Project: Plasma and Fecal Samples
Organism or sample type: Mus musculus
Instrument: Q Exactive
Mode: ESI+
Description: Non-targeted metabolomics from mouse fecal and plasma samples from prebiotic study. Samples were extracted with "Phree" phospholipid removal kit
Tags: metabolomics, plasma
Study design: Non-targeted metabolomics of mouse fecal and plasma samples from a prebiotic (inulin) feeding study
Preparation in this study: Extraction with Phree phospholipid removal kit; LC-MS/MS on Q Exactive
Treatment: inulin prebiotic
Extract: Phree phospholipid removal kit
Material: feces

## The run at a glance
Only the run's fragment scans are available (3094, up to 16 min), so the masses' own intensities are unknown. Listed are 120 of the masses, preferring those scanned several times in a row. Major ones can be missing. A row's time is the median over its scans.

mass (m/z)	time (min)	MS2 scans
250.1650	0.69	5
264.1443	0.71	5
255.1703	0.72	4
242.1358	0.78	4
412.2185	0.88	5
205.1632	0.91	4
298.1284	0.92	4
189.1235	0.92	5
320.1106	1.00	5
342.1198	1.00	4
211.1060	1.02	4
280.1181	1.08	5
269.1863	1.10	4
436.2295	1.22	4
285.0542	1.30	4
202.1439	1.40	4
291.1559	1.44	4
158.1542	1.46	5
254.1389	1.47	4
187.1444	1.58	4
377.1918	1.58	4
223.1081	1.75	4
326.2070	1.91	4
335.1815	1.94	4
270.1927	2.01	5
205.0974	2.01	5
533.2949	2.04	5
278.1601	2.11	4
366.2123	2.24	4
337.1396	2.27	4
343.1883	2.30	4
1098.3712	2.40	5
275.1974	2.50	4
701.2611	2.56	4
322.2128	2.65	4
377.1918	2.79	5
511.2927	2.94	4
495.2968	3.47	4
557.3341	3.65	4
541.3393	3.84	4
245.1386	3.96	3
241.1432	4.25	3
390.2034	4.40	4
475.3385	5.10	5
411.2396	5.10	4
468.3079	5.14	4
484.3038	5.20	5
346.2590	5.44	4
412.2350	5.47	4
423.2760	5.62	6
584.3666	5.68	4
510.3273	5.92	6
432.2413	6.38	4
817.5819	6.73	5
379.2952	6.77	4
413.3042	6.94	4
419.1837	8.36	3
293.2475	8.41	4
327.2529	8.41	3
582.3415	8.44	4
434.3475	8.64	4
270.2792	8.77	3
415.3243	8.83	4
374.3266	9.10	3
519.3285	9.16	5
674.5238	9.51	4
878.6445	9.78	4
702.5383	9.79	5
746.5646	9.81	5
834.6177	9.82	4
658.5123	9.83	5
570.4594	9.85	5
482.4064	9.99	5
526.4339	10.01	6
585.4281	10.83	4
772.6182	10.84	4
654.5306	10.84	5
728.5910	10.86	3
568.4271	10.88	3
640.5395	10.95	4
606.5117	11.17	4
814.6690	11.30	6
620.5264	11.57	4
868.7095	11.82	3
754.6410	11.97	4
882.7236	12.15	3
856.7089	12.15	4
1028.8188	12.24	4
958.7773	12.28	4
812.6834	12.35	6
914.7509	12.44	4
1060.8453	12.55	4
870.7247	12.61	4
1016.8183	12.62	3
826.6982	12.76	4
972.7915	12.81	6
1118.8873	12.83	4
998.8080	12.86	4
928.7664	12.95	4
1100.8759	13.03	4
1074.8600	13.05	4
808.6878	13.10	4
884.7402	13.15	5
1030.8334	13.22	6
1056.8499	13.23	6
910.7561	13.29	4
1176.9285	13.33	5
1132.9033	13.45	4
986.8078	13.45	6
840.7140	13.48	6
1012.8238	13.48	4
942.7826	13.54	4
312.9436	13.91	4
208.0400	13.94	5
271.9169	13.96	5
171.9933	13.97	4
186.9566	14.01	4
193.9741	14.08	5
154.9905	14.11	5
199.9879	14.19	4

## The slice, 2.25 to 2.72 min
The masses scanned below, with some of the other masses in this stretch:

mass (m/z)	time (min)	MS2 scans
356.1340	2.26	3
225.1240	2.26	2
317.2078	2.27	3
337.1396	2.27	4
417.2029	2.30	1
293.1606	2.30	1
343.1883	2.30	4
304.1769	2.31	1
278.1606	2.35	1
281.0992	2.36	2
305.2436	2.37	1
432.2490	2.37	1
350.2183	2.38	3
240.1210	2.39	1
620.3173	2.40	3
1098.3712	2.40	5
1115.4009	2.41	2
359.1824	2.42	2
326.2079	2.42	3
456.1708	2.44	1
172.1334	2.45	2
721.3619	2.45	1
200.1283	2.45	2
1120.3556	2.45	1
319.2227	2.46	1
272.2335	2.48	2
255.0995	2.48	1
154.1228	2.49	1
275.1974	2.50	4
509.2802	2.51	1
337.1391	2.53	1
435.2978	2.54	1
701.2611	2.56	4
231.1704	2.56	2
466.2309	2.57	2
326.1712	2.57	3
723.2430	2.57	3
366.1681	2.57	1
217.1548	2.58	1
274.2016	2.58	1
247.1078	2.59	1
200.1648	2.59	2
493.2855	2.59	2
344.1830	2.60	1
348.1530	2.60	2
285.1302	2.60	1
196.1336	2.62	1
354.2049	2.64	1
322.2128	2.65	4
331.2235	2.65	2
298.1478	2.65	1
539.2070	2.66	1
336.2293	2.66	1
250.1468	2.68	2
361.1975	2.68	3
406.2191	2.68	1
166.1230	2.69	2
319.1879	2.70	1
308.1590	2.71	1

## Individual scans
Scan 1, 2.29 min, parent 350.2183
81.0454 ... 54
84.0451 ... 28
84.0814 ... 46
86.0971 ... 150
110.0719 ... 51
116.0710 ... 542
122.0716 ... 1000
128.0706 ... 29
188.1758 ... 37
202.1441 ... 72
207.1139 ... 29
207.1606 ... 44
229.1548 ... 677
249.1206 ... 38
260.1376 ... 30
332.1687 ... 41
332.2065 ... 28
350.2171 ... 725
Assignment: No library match. Candidate ion formulas, none certain: C17H28N5O3+, score 0.62. Top candidate: [M+H]+ of C17H27N5O3. Assuming C17H28N5O3+: fragment formulas: 229.1548 C11H21N2O3+, 207.1606 C11H19N4+, 202.1441 C10H20NO3+, 122.0716 C6H8N3+, 116.0710 C5H10NO2+, 110.0719 C5H8N3+, 86.0971 C5H12N+, 84.0814 C5H10N+, 81.0454 C4H5N2+.

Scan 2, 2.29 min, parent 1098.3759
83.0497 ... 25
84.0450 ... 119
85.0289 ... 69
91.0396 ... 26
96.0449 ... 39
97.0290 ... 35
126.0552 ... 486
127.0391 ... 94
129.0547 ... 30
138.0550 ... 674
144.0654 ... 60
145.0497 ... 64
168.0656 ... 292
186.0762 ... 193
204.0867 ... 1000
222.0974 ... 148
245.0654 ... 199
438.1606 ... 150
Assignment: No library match. No confident formula. Fragments with one fitting formula: 144.0654 C6H10NO3+, 138.0550 C7H8NO2+, 127.0391 C6H7O3+, 126.0552 C6H8NO2+, 85.0289 C4H5O2+, 84.0450 C4H6NO+.

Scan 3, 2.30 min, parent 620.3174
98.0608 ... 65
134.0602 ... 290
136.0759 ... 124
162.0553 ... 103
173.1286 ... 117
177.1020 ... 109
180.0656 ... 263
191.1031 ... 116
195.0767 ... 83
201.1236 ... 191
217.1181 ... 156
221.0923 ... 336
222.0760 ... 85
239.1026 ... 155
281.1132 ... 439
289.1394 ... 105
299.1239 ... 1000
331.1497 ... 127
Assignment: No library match. Candidate ion formulas, none certain: C31H46N3O10+, score 0.11. Fragments with one fitting formula: 136.0759 C8H10NO+, 98.0608 C5H8NO+.

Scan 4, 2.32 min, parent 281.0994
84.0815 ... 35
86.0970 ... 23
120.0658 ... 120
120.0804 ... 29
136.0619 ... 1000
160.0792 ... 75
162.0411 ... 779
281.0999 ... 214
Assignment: [M+H]+ of C10H12N6O4; best candidate, uncertain: 3-hydroxy-2-(7H-purin-6-ylcarbamoylamino)butanoic acid, CC(O)C(NC(=O)Nc1ncnc2nc[nH]c12)C(=O)O.
Peak assignments:
- 281.0999: precursor
- 162.0411: C6H4N5O+
- 136.0619: C5H6N5+
- 120.0658: C4H10NO3+
Chance of each structure for C10H12N6O4 [M+H]+:
- 3-hydroxy-2-(7H-purin-6-ylcarbamoylamino)butanoic acid, CC(O)C(NC(=O)Nc1ncnc2nc[nH]c12)C(=O)O (66%)
- something else (34%)

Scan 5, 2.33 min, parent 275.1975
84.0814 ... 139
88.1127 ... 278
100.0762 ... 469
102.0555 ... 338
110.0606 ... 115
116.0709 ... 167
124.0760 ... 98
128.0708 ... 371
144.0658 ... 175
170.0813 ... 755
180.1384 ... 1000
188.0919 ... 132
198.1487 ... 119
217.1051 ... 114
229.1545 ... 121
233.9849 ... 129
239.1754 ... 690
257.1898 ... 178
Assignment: Tentative composition C13H27N2O4+.
Peak assignments:
- 239.1754: C13H23N2O2+ (loss of 2 H2O)
- 229.1545: C11H21N2O3+ (loss of C2H6O)
- 198.1487: C11H20NO2+ (loss of C2H7NO2)
- 188.0919: C8H14NO4+ (loss of C5H13N)
- 180.1384: C11H18NO+
- 144.0658: C6H10NO3+
- 128.0708: C6H10NO2+
- 124.0760: C7H10NO+
- 116.0709: C5H10NO2+
- 110.0606: C6H8NO+
- 102.0555: C4H8NO2+
- 100.0762: C5H10NO+
- 88.1127: C5H14N+
- 84.0814: C5H10N+

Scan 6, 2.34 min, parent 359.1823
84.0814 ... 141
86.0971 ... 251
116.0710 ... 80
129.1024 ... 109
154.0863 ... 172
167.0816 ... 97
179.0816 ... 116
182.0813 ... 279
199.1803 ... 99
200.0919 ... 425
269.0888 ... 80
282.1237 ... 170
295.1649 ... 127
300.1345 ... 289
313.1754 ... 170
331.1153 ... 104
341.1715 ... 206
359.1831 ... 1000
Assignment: Tentative composition C16H27N2O7+. Likely class: Carboxylic acids and derivatives.
Peak assignments:
- 359.1831: precursor
- 341.1715: C16H25N2O6+ (loss of H2O)
- 313.1754: C15H25N2O5+ (loss of CH2O2)
- 295.1649: C15H23N2O4+ (loss of CH2O2 + H2O)
- 269.0888: C12H15NO6+•
- 200.0919: C9H14NO4+
- 199.1803: C11H23N2O+
- 182.0813: C9H12NO3+
- 179.0816: C9H11N2O2+
- 167.0816: C8H11N2O2+
- 154.0863: C8H12NO2+
- 129.1024: C6H13N2O+
- 116.0710: C5H10NO2+
- 86.0971: C5H12N+
- 84.0814: C5H10N+

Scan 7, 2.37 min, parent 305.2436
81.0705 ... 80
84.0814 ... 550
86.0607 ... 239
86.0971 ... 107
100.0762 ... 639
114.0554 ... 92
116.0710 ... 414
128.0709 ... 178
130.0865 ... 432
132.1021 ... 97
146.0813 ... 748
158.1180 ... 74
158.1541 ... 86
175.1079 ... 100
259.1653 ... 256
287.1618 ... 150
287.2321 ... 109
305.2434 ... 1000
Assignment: The ion is C15H33N2O4+. Likely class: Carboxylic acids and derivatives.
Peak assignments:
- 305.2434: precursor
- 287.2321: C15H31N2O3+ (loss of H2O)
- 175.1079: C7H15N2O3+
- 158.1541: C9H20NO+
- 158.1180: C8H16NO2+
- 146.0813: C6H12NO3+
- 132.1021: C6H14NO2+
- 130.0865: C6H12NO2+
- 128.0709: C6H10NO2+
- 116.0710: C5H10NO2+
- 114.0554: C5H8NO2+
- 100.0762: C5H10NO+
- 86.0971: C5H12N+
- 86.0607: C4H8NO+
- 84.0814: C5H10N+
- 81.0705: C6H9+
Chance of each structure for C15H32N2O4 [M+H]+:
- 2-amino-6-(1,4-dihydroxynonan-3-ylamino)hexanoic acid, CCCCCC(O)C(CCO)NCCCCC(N)C(=O)O (22%)
- something else (78%)

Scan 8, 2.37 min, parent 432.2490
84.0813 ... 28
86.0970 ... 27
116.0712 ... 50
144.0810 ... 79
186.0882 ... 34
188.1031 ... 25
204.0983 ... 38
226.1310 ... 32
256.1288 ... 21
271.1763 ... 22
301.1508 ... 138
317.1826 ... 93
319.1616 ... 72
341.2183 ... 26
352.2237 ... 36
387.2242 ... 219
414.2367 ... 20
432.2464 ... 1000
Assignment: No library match. No confident formula. Fragments with one fitting formula: 144.0810 C10H10N+, 116.0712 C5H10NO2+, 86.0970 C5H12N+, 84.0813 C5H10N+.

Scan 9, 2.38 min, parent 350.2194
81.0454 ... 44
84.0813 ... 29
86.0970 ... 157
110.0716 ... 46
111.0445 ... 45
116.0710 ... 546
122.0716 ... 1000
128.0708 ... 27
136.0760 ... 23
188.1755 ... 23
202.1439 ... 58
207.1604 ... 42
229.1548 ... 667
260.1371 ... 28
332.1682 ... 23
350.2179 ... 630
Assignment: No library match. Candidate ion formulas, none certain: C17H28N5O3+, score 0.10. Fragments with one fitting formula: 122.0716 C6H8N3+, 116.0710 C5H10NO2+, 86.0970 C5H12N+.

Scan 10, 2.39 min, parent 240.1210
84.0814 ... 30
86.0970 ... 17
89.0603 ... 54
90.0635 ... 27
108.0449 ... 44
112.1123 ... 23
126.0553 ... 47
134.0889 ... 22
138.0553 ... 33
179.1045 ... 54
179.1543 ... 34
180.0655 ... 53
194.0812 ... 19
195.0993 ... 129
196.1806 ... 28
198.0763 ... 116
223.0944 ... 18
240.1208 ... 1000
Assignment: The ion is C10H19NNaO4+. Another ion of the same compound would help confirm this.
Peak assignments:
- 240.1208: precursor
- 223.0944: C10H16NaO4+ (loss of NH3)
- 195.0993: C9H16NaO3+ (loss of CH3NO)
- 179.1045: C9H16NaO2+ (loss of CH3NO2)
- 138.0553: C7H8NO2+
- 126.0553: C6H8NO2+
- 112.1123: C7H14N+
- 108.0449: C6H6NO+
- 89.0603: C4H9O2+
- 86.0970: C5H12N+
- 84.0814: C5H10N+

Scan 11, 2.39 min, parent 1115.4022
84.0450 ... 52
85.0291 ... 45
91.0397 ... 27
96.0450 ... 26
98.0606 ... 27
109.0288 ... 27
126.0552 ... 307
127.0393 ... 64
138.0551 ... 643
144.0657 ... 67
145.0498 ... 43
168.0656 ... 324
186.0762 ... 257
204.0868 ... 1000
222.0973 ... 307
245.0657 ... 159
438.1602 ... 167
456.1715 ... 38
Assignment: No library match. No confident formula. Fragments with one fitting formula: 144.0657 C6H10NO3+, 138.0551 C7H8NO2+, 127.0393 C6H7O3+, 126.0552 C6H8NO2+, 84.0450 C4H6NO+.

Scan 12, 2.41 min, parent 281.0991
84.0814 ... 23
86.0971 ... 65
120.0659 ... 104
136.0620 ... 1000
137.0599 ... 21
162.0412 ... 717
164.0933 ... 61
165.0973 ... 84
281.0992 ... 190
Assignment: [M+H]+ of C10H12N6O4; best candidate, uncertain: 3-hydroxy-2-(7H-purin-6-ylcarbamoylamino)butanoic acid, CC(O)C(NC(=O)Nc1ncnc2nc[nH]c12)C(=O)O.
Peak assignments:
- 281.0992: precursor
- 164.0933: C7H10N5+
- 162.0412: C6H4N5O+
- 136.0620: C5H6N5+
- 120.0659: C4H10NO3+
Chance of each structure for C10H12N6O4 [M+H]+:
- 3-hydroxy-2-(7H-purin-6-ylcarbamoylamino)butanoic acid, CC(O)C(NC(=O)Nc1ncnc2nc[nH]c12)C(=O)O (65%)
- something else (35%)

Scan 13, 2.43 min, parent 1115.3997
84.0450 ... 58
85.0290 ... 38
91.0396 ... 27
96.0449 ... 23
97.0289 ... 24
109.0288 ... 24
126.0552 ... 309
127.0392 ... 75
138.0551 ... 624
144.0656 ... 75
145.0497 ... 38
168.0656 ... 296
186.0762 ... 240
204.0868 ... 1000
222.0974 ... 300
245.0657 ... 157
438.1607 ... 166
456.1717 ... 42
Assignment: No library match. No confident formula. Fragments with one fitting formula: 144.0656 C6H10NO3+, 138.0551 C7H8NO2+, 127.0392 C6H7O3+, 126.0552 C6H8NO2+, 84.0450 C4H6NO+.

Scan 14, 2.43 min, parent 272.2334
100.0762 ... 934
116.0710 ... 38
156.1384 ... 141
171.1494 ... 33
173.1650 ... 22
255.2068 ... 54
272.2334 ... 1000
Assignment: Ion C14H30N3O2+, likely [M+H]+ of C14H29N3O2; structure open.
Peak assignments:
- 272.2334: precursor
- 255.2068: C14H27N2O2+ (loss of NH3)
- 156.1384: C9H18NO+
- 116.0710: C5H10NO2+
- 100.0762: C5H10NO+
Chance of each structure for C14H29N3O2 [M+H]+:
- CCCCC(=O)NCCCCNCCCNC(C)=O (in silico) (17%)
- CCC(C)C(=O)NCCCCNCCCNC(C)=O (in silico) (3%)
- something else (80%)

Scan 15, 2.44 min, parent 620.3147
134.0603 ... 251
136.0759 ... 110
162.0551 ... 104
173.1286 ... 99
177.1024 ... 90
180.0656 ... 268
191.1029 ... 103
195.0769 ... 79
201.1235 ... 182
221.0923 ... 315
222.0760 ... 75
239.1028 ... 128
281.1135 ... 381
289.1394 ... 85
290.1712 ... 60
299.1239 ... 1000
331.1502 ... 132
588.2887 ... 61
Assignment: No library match. No confident formula. Fragments with one fitting formula: 136.0759 C8H10NO+.

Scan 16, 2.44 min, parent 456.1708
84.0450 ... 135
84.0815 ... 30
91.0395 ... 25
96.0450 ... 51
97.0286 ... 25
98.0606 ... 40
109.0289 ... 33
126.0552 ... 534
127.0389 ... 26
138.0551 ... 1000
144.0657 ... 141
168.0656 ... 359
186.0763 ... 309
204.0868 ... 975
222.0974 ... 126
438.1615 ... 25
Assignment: The ion is C17H30NO13+. Likely class: Organooxygen compounds.
Peak assignments:
- 222.0974: C8H16NO6+
- 204.0868: C8H14NO5+
- 186.0763: C8H12NO4+
- 168.0656: C8H10NO3+
- 144.0657: C6H10NO3+
- 138.0551: C7H8NO2+
- 126.0552: C6H8NO2+
- 96.0450: C5H6NO+
- 84.0450: C4H6NO+

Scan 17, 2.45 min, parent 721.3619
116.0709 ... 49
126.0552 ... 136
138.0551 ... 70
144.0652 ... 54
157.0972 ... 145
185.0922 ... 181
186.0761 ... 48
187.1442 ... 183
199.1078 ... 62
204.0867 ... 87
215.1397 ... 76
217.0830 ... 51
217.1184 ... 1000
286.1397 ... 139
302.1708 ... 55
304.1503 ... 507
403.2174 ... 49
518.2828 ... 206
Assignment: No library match. No confident formula. Mass differences fit C8H13NO5 to 518.2828. Fragments with one fitting formula: 144.0652 C6H10NO3+, 138.0551 C7H8NO2+, 126.0552 C6H8NO2+.

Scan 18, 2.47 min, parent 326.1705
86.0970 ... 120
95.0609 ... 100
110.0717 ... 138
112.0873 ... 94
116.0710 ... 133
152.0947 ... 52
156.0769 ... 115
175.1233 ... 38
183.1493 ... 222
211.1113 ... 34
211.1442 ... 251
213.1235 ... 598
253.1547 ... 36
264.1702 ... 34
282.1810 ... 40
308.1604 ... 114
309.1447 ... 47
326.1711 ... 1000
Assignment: [M+H]+ of C15H23N3O5; a weak lead is O=C(O)C1CCCN1C(=O)C1CCCN1C(=O)C1CC(O)CN1 or something close to it.
Peak assignments:
- 326.1711: precursor
- 309.1447: C15H21N2O5+ (loss of NH3)
- 308.1604: C15H22N3O4+ (loss of H2O)
- 282.1810: C14H24N3O3+ (loss of CO2)
- 264.1702: C14H22N3O2+ (loss of CH2O3)
- 253.1547: C13H21N2O3+ (loss of C2H3NO2)
- 213.1235: C10H17N2O3+
- 211.1442: C11H19N2O2+
- 183.1493: C10H19N2O+
- 175.1233: C11H15N2+
- 156.0769: C6H10N3O2+
- 116.0710: C5H10NO2+
- 112.0873: C5H10N3+
- 110.0717: C5H8N3+
- 95.0609: C5H7N2+
- 86.0970: C5H12N+

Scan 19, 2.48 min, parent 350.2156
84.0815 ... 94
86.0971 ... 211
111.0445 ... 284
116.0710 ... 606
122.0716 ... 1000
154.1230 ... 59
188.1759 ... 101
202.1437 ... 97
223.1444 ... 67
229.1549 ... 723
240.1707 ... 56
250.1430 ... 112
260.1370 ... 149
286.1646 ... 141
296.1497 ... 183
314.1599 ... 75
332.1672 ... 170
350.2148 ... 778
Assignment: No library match. No confident formula. Fragments with one fitting formula: 154.1230 C9H16NO+, 122.0716 C6H8N3+, 116.0710 C5H10NO2+, 111.0445 C6H7O2+, 86.0971 C5H12N+, 84.0815 C5H10N+.

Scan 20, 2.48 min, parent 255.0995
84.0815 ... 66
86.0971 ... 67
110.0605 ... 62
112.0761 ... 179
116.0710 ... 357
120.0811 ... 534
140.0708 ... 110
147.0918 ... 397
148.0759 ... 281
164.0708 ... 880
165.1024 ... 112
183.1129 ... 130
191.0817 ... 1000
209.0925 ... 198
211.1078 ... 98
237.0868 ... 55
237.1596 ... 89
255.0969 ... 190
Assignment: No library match. No confident formula. Fragments with one fitting formula: 165.1024 C9H13N2O+, 147.0918 C9H11N2+, 140.0708 C7H10NO2+, 120.0811 C8H10N+, 116.0710 C5H10NO2+, 112.0761 C6H10NO+, 110.0605 C6H8NO+, 86.0971 C5H12N+, 84.0815 C5H10N+.

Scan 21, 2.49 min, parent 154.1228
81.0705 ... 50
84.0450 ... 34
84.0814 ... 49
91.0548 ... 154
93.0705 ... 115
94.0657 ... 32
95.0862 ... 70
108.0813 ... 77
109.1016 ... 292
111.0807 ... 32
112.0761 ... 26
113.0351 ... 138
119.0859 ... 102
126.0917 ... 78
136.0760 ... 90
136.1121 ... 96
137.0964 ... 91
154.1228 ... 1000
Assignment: The ion is C9H16NO+.
Peak assignments:
- 154.1228: precursor
- 137.0964: C9H13O+ (loss of NH3)
- 136.1121: C9H14N+ (loss of H2O)
- 126.0917: C7H12NO+ (loss of C2H4)
- 119.0859: C9H11+ (loss of H2O + NH3)
- 112.0761: C6H10NO+ (loss of C3H6)
- 111.0807: C7H11O+ (loss of C2H5N)
- 109.1016: C8H13+ (loss of CH3NO)
- 108.0813: C7H10N+ (loss of C2H6O)
- 95.0862: C7H11+ (loss of C2H5NO)
- 94.0657: C6H8N+ (loss of C3H8O)
- 93.0705: C7H9+ (loss of C2H7NO)
- 91.0548: C7H7+
- 84.0814: C5H10N+ (loss of C4H6O)
- 84.0450: C4H6NO+ (loss of C5H10)
- 81.0705: C6H9+ (loss of C3H7NO)
Chance of each structure for C9H17NO2 [M+H-H2O]+:
- gabapentin, NCC1(CC(=O)O)CCCCC1 (18%)
- 2-aminonon-5-enoic acid, CCCC=CCCC(N)C(=O)O (3%)
- something else (79%)

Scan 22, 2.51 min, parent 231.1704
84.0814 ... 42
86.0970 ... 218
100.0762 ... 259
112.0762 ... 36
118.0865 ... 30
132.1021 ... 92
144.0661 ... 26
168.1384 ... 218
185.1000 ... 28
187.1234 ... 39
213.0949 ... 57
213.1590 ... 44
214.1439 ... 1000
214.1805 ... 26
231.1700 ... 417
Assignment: [M+H]+ of C11H22N2O3; a weak lead is 2-(5-aminopentanoylamino)-4-methylpentanoic acid, CC(C)CC(NC(=O)CCCCN)C(=O)O or something close to it. Likely class: Carboxylic acids and derivatives.
Peak assignments:
- 231.1700: precursor
- 214.1439: C11H20NO3+ (loss of NH3)
- 168.1384: C10H18NO+ (loss of CH5NO2)
- 132.1021: C6H14NO2+ (loss of C5H9NO)
- 100.0762: C5H10NO+
- 86.0970: C5H12N+
- 84.0814: C5H10N+

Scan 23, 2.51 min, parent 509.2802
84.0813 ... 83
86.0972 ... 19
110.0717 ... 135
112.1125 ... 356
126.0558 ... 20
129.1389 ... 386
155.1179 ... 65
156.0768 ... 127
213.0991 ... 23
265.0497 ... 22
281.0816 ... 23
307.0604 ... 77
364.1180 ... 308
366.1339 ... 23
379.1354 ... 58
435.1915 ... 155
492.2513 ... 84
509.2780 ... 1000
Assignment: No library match. No confident formula. Fragments with one fitting formula: 156.0768 C6H10N3O2+, 129.1389 C7H17N2+, 126.0558 C6H8NO2+, 112.1125 C7H14N+, 84.0813 C5H10N+.

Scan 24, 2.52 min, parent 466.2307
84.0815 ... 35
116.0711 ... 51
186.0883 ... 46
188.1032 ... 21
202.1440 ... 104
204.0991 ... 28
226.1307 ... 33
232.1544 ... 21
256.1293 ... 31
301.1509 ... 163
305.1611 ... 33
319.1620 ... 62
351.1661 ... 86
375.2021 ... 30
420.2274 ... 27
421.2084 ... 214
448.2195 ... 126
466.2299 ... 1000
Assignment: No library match. No confident formula. Mass differences fit H2O to 448.2195, CH3NO to 421.2084, CH2O2 to 420.2274. Fragments with one fitting formula: 116.0711 C5H10NO2+, 84.0815 C5H10N+.

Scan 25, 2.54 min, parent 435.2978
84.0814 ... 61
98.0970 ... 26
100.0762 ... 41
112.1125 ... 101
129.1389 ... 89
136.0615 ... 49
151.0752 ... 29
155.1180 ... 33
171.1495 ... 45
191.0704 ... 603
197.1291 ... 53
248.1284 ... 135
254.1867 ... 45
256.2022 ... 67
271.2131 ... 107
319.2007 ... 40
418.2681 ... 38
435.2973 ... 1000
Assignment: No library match. Candidate ion formulas, none certain: C23H39N4O4+, score 0.64. Top candidate: [M+H]+ of C23H38N4O4. Assuming C23H39N4O4+: peaks explained: 271.2131 C13H27N4O2+, 256.2022 C13H26N3O2+, 254.1867 C13H24N3O2+, 248.1284 C14H18NO3+, 197.1291 C10H17N2O2+, 191.0704 C11H11O3+, 171.1495 C9H19N2O+, 155.1180 C8H15N2O+, 151.0752 C9H11O2+, 136.0615 C4H10NO4+, 129.1389 C7H17N2+, 112.1125 C7H14N+, 100.0762 C5H10NO+, 98.0970 C6H12N+, 84.0814 C5H10N+.

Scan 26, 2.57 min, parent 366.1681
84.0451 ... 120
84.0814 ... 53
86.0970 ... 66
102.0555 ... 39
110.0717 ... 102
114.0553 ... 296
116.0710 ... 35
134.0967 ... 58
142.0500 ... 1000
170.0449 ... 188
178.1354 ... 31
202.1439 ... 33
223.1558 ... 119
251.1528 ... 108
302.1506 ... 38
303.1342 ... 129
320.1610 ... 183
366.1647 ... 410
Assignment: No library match. No confident formula. Fragments with one fitting formula: 142.0500 C6H8NO3+, 134.0967 C9H12N+, 114.0553 C5H8NO2+, 86.0970 C5H12N+, 84.0814 C5H10N+, 84.0451 C4H6NO+.

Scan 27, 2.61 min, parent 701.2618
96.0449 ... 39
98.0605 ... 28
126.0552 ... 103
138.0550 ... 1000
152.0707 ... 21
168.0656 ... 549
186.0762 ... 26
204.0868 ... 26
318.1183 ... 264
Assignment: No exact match. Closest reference: 6'-SLN, CC(=O)NC1C(O)OC(CO)C(OC2OC(COC3(C(=O)O)CC(O)C(NC(C)=O)C(C(O)C(O)CO)O3)C(O)C(O)C2O)C1O ([M+H-H2O]+ 657.2349), shifted by +44.0262 (+C2H4O). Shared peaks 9, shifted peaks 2. Ion formula C27H45N2O19+. Treat the relationship as a lead only.
Peak assignments:
- 318.1183: C13H20NO8+
- 204.0868: C8H14NO5+
- 186.0762: C8H12NO4+
- 168.0656: C8H10NO3+
- 138.0550: C7H8NO2+
- 126.0552: C6H8NO2+
- 98.0605: C5H8NO+
- 96.0449: C5H6NO+

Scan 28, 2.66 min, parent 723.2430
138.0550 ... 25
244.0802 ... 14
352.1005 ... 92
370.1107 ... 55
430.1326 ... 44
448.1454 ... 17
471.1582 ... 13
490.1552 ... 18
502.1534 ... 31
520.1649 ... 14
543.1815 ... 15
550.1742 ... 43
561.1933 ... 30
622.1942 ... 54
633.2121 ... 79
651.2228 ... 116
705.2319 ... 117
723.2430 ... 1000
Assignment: Ion C27H44N2NaO19+, likely [M+Na]+ of C27H44N2O19; structure open. Likely class: Organooxygen compounds. Another ion of the same compound would help confirm this.
Peak assignments:
- 723.2430: precursor
- 705.2319: C27H42N2NaO18+ (loss of H2O)
- 622.1942: C23H37NNaO17+
- 550.1742: C20H33NNaO15+
- 543.1815: C21H32N2NaO13+
- 520.1649: C19H31NNaO14+
- 502.1534: C19H29NNaO13+
- 430.1326: C16H25NNaO11+
- 370.1107: C14H21NNaO9+
- 352.1005: C14H19NNaO8+
- 244.0802: C8H15NNaO6+
- 138.0550: C7H8NO2+

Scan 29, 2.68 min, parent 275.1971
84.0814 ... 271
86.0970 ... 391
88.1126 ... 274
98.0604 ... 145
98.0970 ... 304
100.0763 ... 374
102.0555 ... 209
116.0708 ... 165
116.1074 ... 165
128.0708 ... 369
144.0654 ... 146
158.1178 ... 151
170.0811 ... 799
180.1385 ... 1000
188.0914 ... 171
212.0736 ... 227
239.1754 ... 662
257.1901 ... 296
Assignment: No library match. Candidate ion formulas, none certain: C13H27N2O4+, score 0.84. Top candidate: [M+H]+ of C13H26N2O4. Assuming C13H27N2O4+: assigned product ions: 239.1754 C13H23N2O2+, 188.0914 C8H14NO4+, 180.1385 C11H18NO+, 158.1178 C8H16NO2+, 144.0654 C6H10NO3+, 128.0708 C6H10NO2+, 116.1074 C6H14NO+, 116.0708 C5H10NO2+, 102.0555 C4H8NO2+, 100.0763 C5H10NO+, 98.0970 C6H12N+, 98.0604 C5H8NO+, 88.1126 C5H14N+, 86.0970 C5H12N+, 84.0814 C5H10N+. Mass differences fit 2 H2O to 239.1754.

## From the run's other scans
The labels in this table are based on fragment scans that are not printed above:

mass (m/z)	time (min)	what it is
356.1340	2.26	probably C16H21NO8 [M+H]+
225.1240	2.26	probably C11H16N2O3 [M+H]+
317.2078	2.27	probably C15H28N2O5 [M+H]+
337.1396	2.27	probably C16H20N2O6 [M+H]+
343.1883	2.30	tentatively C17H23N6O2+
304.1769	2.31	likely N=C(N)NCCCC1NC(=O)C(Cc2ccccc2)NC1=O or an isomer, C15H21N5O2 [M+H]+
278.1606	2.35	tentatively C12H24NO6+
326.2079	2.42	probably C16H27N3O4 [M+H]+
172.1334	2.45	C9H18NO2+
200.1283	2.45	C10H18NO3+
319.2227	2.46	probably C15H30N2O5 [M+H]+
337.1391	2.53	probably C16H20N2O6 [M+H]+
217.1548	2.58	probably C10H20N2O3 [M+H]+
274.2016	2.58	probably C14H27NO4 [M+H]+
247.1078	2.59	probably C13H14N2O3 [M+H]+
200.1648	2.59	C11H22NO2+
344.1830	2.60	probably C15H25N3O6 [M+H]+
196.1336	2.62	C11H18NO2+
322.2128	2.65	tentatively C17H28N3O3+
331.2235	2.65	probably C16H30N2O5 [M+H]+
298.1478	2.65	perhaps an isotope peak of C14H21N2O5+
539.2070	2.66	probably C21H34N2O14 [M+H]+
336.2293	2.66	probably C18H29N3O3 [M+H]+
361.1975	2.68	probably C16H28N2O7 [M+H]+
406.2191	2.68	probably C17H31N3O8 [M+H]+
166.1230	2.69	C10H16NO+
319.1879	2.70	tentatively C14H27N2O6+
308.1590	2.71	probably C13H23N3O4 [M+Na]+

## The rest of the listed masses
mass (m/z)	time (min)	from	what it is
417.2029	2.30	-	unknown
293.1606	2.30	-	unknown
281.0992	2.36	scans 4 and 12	tentatively 3-hydroxy-2-(7H-purin-6-ylcarbamoylamino)butanoic acid, C10H12N6O4 [M+H]+
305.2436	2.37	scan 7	C15H33N2O4+
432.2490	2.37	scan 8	unknown
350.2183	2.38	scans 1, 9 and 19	unknown
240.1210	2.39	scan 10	probably C10H19NNaO4+
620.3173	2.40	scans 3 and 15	unknown
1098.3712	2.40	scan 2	unknown
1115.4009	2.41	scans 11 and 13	unknown
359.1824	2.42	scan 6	tentatively C16H27N2O7+
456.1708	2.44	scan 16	C17H30NO13+
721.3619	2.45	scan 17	unknown
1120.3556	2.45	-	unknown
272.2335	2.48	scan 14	probably C14H29N3O2 [M+H]+
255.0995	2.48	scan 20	unknown
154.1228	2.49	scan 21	C9H16NO+
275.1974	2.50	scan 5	tentatively C13H27N2O4+
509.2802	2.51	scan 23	unknown
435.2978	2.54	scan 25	unknown
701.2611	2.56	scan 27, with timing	probably [M+H]+ of the molecule that gives 723.2430 (C27H44N2O19)
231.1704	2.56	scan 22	tentatively 2-(5-aminopentanoylamino)-4-methylpentanoic acid or an isomer, C11H22N2O3 [M+H]+
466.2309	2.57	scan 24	unknown
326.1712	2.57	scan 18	tentatively O=C(O)C1CCCN1C(=O)C1CCCN1C(=O)C1CC(O)CN1 or an isomer, C15H23N3O5 [M+H]+
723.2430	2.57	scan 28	probably C27H44N2O19 [M+Na]+
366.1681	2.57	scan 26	unknown
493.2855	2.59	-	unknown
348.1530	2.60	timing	probably [M+Na]+ of the molecule that gives 326.1712 (tentatively O=C(O)C1CCCN1C(=O)C1CCCN1C(=O)C1CC(O)CN1 or an isomer)
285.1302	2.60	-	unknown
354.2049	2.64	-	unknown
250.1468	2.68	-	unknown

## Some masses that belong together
- At 2.57 min, 2 masses probably come from one molecule, tentatively O=C(O)C1CCCN1C(=O)C1CCCN1C(=O)C1CC(O)CN1 or an isomer (C15H23N3O5): 326.1712 [M+H]+ and 348.1530 [M+Na]+.
- At 2.57 min, 2 masses probably come from one molecule, C27H44N2O19: 723.2430 [M+Na]+ and 701.2611 [M+H]+.